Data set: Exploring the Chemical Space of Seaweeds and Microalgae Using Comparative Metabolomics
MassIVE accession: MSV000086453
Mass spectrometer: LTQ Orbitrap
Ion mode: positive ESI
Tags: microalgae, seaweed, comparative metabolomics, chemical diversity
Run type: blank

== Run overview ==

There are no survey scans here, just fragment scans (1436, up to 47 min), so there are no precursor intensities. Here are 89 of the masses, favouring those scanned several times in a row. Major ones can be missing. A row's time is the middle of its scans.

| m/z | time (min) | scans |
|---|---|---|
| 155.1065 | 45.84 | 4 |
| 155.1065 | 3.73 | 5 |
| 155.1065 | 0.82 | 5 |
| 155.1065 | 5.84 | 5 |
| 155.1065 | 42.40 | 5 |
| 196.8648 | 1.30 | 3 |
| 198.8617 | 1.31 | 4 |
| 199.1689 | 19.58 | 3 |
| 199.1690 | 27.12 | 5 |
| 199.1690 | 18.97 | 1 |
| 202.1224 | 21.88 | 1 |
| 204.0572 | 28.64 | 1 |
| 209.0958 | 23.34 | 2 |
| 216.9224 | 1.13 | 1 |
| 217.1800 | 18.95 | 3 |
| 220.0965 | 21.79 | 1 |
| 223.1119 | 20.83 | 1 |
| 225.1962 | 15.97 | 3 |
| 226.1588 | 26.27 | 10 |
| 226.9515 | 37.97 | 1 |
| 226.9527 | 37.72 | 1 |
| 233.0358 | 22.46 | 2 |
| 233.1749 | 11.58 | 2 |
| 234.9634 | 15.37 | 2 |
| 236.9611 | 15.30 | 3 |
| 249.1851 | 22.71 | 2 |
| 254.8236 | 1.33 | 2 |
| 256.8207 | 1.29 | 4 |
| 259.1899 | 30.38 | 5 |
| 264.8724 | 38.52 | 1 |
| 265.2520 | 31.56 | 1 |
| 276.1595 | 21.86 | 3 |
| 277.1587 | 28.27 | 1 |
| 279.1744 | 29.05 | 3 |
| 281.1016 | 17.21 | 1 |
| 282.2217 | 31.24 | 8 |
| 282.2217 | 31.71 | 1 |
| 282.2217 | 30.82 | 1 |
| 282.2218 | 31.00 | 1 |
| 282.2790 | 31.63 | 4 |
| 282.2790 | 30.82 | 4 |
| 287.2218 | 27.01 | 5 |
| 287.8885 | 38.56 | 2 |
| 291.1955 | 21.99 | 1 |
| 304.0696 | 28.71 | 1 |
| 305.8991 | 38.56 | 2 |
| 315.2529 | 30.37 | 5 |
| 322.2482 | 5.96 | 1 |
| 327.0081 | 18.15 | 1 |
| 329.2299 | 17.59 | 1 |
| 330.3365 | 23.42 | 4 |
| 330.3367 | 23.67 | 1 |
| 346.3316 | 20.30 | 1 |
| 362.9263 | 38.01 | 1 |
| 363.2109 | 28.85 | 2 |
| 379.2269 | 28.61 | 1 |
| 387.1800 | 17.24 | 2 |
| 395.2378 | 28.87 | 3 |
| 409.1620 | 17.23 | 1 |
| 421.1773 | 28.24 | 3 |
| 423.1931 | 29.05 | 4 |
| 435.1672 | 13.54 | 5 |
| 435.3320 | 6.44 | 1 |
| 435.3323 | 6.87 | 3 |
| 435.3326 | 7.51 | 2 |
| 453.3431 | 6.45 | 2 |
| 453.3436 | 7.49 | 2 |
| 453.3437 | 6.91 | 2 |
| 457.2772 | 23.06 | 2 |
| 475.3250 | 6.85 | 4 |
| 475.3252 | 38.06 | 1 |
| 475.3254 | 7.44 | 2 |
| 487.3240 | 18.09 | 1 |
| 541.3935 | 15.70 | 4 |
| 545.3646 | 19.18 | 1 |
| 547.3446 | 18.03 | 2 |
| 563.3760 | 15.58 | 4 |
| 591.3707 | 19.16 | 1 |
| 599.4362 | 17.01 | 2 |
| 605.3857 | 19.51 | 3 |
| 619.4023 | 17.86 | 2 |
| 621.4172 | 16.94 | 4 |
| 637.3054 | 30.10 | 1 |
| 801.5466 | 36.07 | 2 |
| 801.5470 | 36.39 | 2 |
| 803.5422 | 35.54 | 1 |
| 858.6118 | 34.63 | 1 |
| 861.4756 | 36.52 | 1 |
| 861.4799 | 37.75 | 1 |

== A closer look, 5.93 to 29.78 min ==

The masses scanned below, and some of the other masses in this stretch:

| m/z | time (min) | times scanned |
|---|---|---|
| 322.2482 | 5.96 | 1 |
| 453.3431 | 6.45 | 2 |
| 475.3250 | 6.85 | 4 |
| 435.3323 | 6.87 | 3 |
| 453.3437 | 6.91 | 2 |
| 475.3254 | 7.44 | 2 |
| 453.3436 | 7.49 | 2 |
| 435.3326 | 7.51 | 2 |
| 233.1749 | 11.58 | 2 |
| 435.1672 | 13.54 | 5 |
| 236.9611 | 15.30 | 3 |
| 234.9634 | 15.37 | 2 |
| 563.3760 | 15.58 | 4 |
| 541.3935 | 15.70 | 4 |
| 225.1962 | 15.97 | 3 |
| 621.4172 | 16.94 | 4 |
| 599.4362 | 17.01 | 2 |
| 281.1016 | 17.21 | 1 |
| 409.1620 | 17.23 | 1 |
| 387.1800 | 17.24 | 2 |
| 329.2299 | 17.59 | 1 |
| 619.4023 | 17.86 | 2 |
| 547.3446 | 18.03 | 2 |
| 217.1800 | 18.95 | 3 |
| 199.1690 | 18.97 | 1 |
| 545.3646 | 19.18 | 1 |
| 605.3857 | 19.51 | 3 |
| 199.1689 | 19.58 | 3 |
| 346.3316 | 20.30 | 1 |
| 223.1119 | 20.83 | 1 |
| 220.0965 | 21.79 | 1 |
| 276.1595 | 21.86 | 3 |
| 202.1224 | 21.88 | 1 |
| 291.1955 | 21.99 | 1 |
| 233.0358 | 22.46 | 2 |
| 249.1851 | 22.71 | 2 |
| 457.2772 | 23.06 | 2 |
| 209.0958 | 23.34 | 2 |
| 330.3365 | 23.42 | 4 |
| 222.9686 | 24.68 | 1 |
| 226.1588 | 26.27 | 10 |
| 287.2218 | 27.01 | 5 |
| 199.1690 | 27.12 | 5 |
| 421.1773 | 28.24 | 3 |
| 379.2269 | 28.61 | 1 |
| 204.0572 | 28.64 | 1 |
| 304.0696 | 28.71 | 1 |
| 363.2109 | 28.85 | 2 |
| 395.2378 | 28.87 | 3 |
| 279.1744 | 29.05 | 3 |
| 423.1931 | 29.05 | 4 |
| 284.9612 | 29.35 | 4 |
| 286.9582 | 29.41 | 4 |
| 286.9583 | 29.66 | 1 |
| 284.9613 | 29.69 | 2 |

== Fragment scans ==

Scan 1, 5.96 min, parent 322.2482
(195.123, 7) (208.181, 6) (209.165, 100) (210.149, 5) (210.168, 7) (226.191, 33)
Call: Formula candidates: C18H32N3O2+, score 0.53. If C18H32N3O2+: peaks explained: 226.191 C12H24N3O+, 210.149 C12H20NO2+, 209.165 C12H21N2O+, 208.181 C12H22N3+.

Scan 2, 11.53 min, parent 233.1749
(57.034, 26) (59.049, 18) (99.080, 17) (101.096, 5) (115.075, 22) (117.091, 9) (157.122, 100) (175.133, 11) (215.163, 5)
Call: Likely formula C12H24O4 ([M+H]+, ion C12H25O4+).
Peaks:
- 57.034: C3H5O+
- 59.049: C3H7O+
- 99.080: C6H11O+
- 101.096: C6H13O+
- 115.075: C6H11O2+
- 117.091: C6H13O2+
- 157.122: C9H17O2+ (loss of C3H8O2)
- 175.133: C9H19O3+ (loss of C3H6O)
- 215.163: C12H23O3+ (loss of H2O)

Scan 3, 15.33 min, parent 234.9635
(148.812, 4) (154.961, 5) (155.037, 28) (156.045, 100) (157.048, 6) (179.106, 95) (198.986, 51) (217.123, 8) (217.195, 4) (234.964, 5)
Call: Likely formula C7H8BrClN2 ([M+H]+, ion C7H9BrClN2+).
Peaks:
- 155.037: C7H8ClN2+ (loss of HBr)
- 156.045: C7H9ClN2+•
- 198.986: C7H8BrN2+ (loss of HCl)
- 234.964: C7H9BrClN2+ (precursor)

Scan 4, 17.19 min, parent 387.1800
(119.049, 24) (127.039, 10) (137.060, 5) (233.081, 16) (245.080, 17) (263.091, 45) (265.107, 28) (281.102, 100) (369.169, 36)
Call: Best ion formula, uncertain: C22H27O6+.
Peaks:
- 119.049: C8H7O+
- 127.039: C6H7O3+
- 137.060: C8H9O2+
- 233.081: C13H13O4+
- 245.080: C14H13O4+
- 263.091: C14H15O5+
- 265.107: C14H17O5+
- 281.102: C14H17O6+
- 369.169: C22H25O5+ (loss of H2O)

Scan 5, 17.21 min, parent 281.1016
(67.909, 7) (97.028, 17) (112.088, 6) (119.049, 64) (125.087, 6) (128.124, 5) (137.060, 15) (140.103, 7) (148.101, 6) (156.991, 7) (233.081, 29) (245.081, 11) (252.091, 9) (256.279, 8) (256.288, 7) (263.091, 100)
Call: Best ion formula, uncertain: C14H17O6+. Possibly formed in the source.
Peaks:
- 97.028: C5H5O2+
- 119.049: C8H7O+
- 137.060: C8H9O2+
- 233.081: C13H13O4+ (loss of CH4O2)
- 245.081: C14H13O4+ (loss of 2 H2O)
- 263.091: C14H15O5+ (loss of H2O)

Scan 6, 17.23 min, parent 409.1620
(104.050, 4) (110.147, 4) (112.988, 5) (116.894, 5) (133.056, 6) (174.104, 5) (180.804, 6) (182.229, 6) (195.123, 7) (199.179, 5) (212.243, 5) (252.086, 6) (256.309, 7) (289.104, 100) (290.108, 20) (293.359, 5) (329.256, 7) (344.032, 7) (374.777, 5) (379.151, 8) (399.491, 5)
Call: Likely formula C22H26O6 ([M+Na]+, ion C22H26NaO6+). Another ion of the same compound would help confirm this.
Peaks:
- 112.988: C4HO4+
- 195.123: C8H19O5+
- 289.104: C14H18NaO5+
- 379.151: C21H24NaO5+ (loss of CH2O)

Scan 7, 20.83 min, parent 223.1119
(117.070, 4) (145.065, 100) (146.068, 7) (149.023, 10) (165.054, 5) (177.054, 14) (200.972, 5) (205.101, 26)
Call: Best ion formula, uncertain: C16H15O+. The call may need more than this one scan.
Possible structures for C16H14O [M+H]+ (probability):
- 4-phenyl-3,4-dihydro-2H-naphthalen-1-one, O=C1CCC(c2ccccc2)c2ccccc21: 0.07
- Dypnone, CC(=CC(=O)c1ccccc1)c1ccccc1: 0.05
- not listed: 0.88
Peaks:
- 117.070: C9H9+
- 145.065: C10H9O+ (loss of C6H6)
- 205.101: C16H13+ (loss of H2O)

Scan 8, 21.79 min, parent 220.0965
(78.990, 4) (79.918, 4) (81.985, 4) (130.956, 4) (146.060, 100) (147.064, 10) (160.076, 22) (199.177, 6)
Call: Best ion formula, uncertain: C12H14NO3+.
Peaks:
- 146.060: C9H8NO+ (loss of C3H6O2)
- 160.076: C10H10NO+ (loss of C2H4O2)

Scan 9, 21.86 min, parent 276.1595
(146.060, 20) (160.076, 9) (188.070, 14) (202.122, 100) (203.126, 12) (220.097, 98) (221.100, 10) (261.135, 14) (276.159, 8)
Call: Likely formula C16H21NO3 ([M+H]+, ion C16H22NO3+).
Peaks:
- 146.060: C9H8NO+
- 160.076: C10H10NO+
- 188.070: C11H10NO2+ (loss of C5H12O)
- 202.122: C13H16NO+ (loss of C3H6O2)
- 220.097: C12H14NO3+ (loss of C4H8)
- 261.135: C15H19NO3+•
- 276.159: C16H22NO3+ (precursor)

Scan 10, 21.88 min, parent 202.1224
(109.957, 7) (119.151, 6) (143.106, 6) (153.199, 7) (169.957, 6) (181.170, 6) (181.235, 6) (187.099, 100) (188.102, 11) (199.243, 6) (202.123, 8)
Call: Formula candidates: C13H16NO+, score 0.43.

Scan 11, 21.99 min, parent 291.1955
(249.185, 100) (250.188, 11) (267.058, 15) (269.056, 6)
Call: Composition C18H27O3+; not identified further.
Peaks:
- 249.185: C16H25O2+ (loss of C2H2O)

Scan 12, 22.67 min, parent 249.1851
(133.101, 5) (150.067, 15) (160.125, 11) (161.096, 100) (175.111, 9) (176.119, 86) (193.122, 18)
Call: Composition C16H25O2+; not identified further.
Peaks:
- 133.101: C10H13+
- 150.067: C9H10O2+•
- 160.125: C12H16+•
- 161.096: C11H13O+ (loss of C5H12O)
- 175.111: C12H15O+ (loss of C4H10O)
- 176.119: C12H16O+•
- 193.122: C12H17O2+ (loss of C4H8)

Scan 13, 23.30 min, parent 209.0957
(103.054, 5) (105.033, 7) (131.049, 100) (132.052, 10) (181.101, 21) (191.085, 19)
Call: Chalcone, O=C(C=Cc1ccccc1)c1ccccc1; C15H12O, [M+H]+. No standard was run.
Possible structures for C15H12O [M+H]+ (probability):
- Chalcone, O=C(C=Cc1ccccc1)c1ccccc1: 0.96
- not listed: 0.04
Peaks:
- 103.054: C8H7+
- 105.033: C7H5O+ benzoyl
- 131.049: C9H7O+ (loss of C6H6)
- 181.101: C14H13+ (loss of CO)
- 191.085: C15H11+ (loss of H2O)

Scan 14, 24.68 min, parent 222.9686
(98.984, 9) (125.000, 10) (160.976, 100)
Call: Best ion formula, uncertain: C4H10Cl2O4P+. Possibly formed in the source.

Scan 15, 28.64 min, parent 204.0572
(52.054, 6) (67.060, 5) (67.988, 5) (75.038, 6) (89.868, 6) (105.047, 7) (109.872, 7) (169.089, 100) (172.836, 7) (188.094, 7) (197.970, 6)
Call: Formula candidates: C12H11ClN+, score 0.63. Top candidate: [M+H]+ of C12H10ClN.

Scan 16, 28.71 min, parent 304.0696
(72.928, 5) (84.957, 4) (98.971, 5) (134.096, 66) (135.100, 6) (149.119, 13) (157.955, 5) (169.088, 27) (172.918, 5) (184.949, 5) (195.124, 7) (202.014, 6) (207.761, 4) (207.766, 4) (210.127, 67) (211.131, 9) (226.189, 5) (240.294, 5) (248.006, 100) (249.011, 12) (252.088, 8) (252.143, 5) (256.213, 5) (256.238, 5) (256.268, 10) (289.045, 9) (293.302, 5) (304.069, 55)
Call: Likely formula C16H18BrN ([M+H]+, ion C16H19BrN+).
Possible structures for C16H18BrN [M+H]+ (probability):
- N-(4-bromophenyl)-4-tert-butylaniline, CC(C)(C)c1ccc(Nc2ccc(Br)cc2)cc1: 0.09
- 2-bromo-N-(4-tert-butylphenyl)aniline, CC(C)(C)c1ccc(Nc2ccccc2Br)cc1: 0.04
- not listed: 0.87
Peaks:
- 134.096: C9H12N+
- 149.119: C10H15N+•
- 169.088: C12H11N+•
- 210.127: C15H16N+ (loss of CH3Br)
- 248.006: C12H11BrN+ (loss of C4H8)
- 304.069: C16H19BrN+ (precursor)

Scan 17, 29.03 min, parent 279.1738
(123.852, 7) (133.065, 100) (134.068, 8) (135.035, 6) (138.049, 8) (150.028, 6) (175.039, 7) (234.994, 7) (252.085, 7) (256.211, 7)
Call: Formula candidates: C12H27N2O3S+, score 0.22; C20H23O+, score 0.16.

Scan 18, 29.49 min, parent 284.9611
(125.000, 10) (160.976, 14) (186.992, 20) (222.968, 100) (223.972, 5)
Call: [M+H]+ of C6H12Cl3O4P; a weak lead is Tris(2-chloroethyl) phosphate, O=P(OCCCl)(OCCCl)OCCCl or something close to it.
Possible structures for C6H12Cl3O4P [M+H]+ (probability):
- Tris(2-chloroethyl) phosphate, O=P(OCCCl)(OCCCl)OCCCl: 0.43
- not listed: 0.57

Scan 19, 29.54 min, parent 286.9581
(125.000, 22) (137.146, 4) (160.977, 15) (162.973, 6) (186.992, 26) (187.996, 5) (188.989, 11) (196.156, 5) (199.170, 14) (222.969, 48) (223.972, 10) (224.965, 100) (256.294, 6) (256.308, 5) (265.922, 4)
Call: Best ion formula, uncertain: C6H13Cl3O4P+. What was isolated is the M+2 isotope of that ion.

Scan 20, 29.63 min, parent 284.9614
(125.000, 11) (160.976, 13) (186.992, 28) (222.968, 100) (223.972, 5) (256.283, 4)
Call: Best ion formula, uncertain: C6H13Cl3O4P+. The call may need more than this one scan.
Possible structures for C6H12Cl3O4P [M+H]+ (probability):
- Tris(2-chloroethyl) phosphate, O=P(OCCCl)(OCCCl)OCCCl: 0.51
- not listed: 0.49

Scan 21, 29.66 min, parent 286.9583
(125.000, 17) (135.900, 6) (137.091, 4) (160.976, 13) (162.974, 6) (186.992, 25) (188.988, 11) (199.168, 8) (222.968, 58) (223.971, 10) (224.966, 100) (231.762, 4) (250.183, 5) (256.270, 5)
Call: Likely inorganic or metal-containing ion.

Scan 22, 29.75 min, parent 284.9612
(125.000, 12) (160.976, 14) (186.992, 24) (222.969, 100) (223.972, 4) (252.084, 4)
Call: Best ion formula, uncertain: C6H13Cl3O4P+. The call may need more than this one scan.
Possible structures for C6H12Cl3O4P [M+H]+ (probability):
- Tris(2-chloroethyl) phosphate, O=P(OCCCl)(OCCCl)OCCCl: 0.51
- not listed: 0.49

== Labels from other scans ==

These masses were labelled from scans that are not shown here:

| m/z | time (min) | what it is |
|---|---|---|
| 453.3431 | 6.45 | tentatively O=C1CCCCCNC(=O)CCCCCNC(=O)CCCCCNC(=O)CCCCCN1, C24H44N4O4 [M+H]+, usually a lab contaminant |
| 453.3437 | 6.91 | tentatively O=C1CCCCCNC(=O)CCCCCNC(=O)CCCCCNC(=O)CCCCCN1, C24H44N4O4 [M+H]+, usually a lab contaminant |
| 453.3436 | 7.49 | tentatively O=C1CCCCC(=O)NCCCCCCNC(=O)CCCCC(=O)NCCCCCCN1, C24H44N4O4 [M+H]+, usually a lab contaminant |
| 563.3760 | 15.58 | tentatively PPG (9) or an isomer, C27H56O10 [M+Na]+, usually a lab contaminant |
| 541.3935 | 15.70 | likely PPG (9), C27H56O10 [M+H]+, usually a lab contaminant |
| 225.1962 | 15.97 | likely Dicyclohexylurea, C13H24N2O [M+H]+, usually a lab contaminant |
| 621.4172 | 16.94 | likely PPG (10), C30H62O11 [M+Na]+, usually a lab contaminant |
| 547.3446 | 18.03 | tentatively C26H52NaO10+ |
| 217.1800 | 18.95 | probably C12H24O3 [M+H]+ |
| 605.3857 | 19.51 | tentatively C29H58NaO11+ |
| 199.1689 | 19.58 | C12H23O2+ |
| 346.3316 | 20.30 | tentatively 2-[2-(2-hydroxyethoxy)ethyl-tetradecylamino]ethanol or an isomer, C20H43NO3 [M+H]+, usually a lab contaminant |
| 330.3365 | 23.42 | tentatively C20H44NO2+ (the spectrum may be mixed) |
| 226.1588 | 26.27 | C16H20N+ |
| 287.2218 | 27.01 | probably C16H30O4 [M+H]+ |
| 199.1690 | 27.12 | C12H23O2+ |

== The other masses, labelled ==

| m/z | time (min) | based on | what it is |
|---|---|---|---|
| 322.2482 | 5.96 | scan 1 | no label |
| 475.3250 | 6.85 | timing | probably [M+Na]+ of the molecule that gives 453.3437 (tentatively O=C1CCCCCNC(=O)CCCCCNC(=O)CCCCCNC(=O)CCCCCN1), usually a lab contaminant |
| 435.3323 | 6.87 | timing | probably [M+H-H2O]+ of the molecule that gives 453.3437 (tentatively O=C1CCCCCNC(=O)CCCCCNC(=O)CCCCCNC(=O)CCCCCN1), usually a lab contaminant |
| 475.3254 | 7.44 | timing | probably [M+Na]+ of the molecule that gives 453.3436 (tentatively O=C1CCCCC(=O)NCCCCCCNC(=O)CCCCC(=O)NCCCCCCN1), usually a lab contaminant |
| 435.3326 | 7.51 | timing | probably [M+H-H2O]+ of the molecule that gives 453.3436 (tentatively O=C1CCCCC(=O)NCCCCCCNC(=O)CCCCC(=O)NCCCCCCN1), usually a lab contaminant |
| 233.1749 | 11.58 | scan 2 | probably C12H24O4 [M+H]+ |
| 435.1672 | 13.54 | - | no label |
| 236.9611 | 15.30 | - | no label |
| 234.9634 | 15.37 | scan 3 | probably C7H8BrClN2 [M+H]+ |
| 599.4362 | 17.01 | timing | probably [M+H]+ of the molecule that gives 621.4172 (likely PPG (10)), usually a lab contaminant |
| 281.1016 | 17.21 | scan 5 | tentatively C14H17O6+ |
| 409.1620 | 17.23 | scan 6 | probably C22H26O6 [M+Na]+ |
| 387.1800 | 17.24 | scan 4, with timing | probably [M+H]+ of the molecule that gives 409.1620 (C22H26O6) |
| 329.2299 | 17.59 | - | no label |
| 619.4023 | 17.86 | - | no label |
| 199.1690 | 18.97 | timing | probably [M+H-H2O]+ of the molecule that gives 217.1800 (C12H24O3) |
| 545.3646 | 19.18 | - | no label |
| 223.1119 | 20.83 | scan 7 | tentatively C16H15O+ |
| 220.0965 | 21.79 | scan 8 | tentatively C12H14NO3+ |
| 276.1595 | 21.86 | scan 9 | probably C16H21NO3 [M+H]+ |
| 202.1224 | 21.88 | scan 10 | no label |
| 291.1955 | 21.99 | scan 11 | C18H27O3+ |
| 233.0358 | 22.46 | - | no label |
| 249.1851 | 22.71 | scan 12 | C16H25O2+ |
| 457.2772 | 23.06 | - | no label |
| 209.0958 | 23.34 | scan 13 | Chalcone, C15H12O [M+H]+ |
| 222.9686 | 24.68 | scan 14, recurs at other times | tentatively C4H10Cl2O4P+ (perhaps background, or a peak's tail) |
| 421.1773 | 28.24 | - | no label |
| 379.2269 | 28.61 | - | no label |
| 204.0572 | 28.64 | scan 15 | no label |
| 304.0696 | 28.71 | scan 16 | probably C16H18BrN [M+H]+ |
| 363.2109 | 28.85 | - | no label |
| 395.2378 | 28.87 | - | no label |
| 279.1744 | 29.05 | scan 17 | no label |
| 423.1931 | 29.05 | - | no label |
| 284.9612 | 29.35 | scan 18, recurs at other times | tentatively Tris(2-chloroethyl) phosphate or an isomer, C6H12Cl3O4P [M+H]+, usually a lab contaminant (perhaps background, or a peak's tail) |
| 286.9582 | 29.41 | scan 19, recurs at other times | perhaps an isotope peak of C6H13Cl3O4P+ (perhaps background, or a peak's tail) |
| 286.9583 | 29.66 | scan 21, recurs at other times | probably an inorganic or metal-containing ion (perhaps background, or a peak's tail) |
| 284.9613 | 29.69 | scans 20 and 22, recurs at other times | tentatively C6H13Cl3O4P+ (perhaps background, or a peak's tail) |

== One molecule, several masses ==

- At 6.91 min, 3 masses probably come from one molecule, tentatively O=C1CCCCCNC(=O)CCCCCNC(=O)CCCCCNC(=O)CCCCCN1 (C24H44N4O4), usually a lab contaminant: 453.3437 [M+H]+, 475.3250 [M+Na]+ and 435.3323 [M+H-H2O]+.
- At 7.49 min, 3 masses probably come from one molecule, tentatively O=C1CCCCC(=O)NCCCCCCNC(=O)CCCCC(=O)NCCCCCCN1 (C24H44N4O4), usually a lab contaminant: 453.3436 [M+H]+, 475.3254 [M+Na]+ and 435.3326 [M+H-H2O]+.
- At 16.94 min, 2 masses probably come from one molecule, likely PPG (10) (C30H62O11), usually a lab contaminant: 621.4172 [M+Na]+ and 599.4362 [M+H]+.
- At 17.23 min, 2 masses probably come from one molecule, C22H26O6: 409.1620 [M+Na]+ and 387.1800 [M+H]+.
- At 18.95 min, 2 masses probably come from one molecule, C12H24O3: 217.1800 [M+H]+ and 199.1690 [M+H-H2O]+.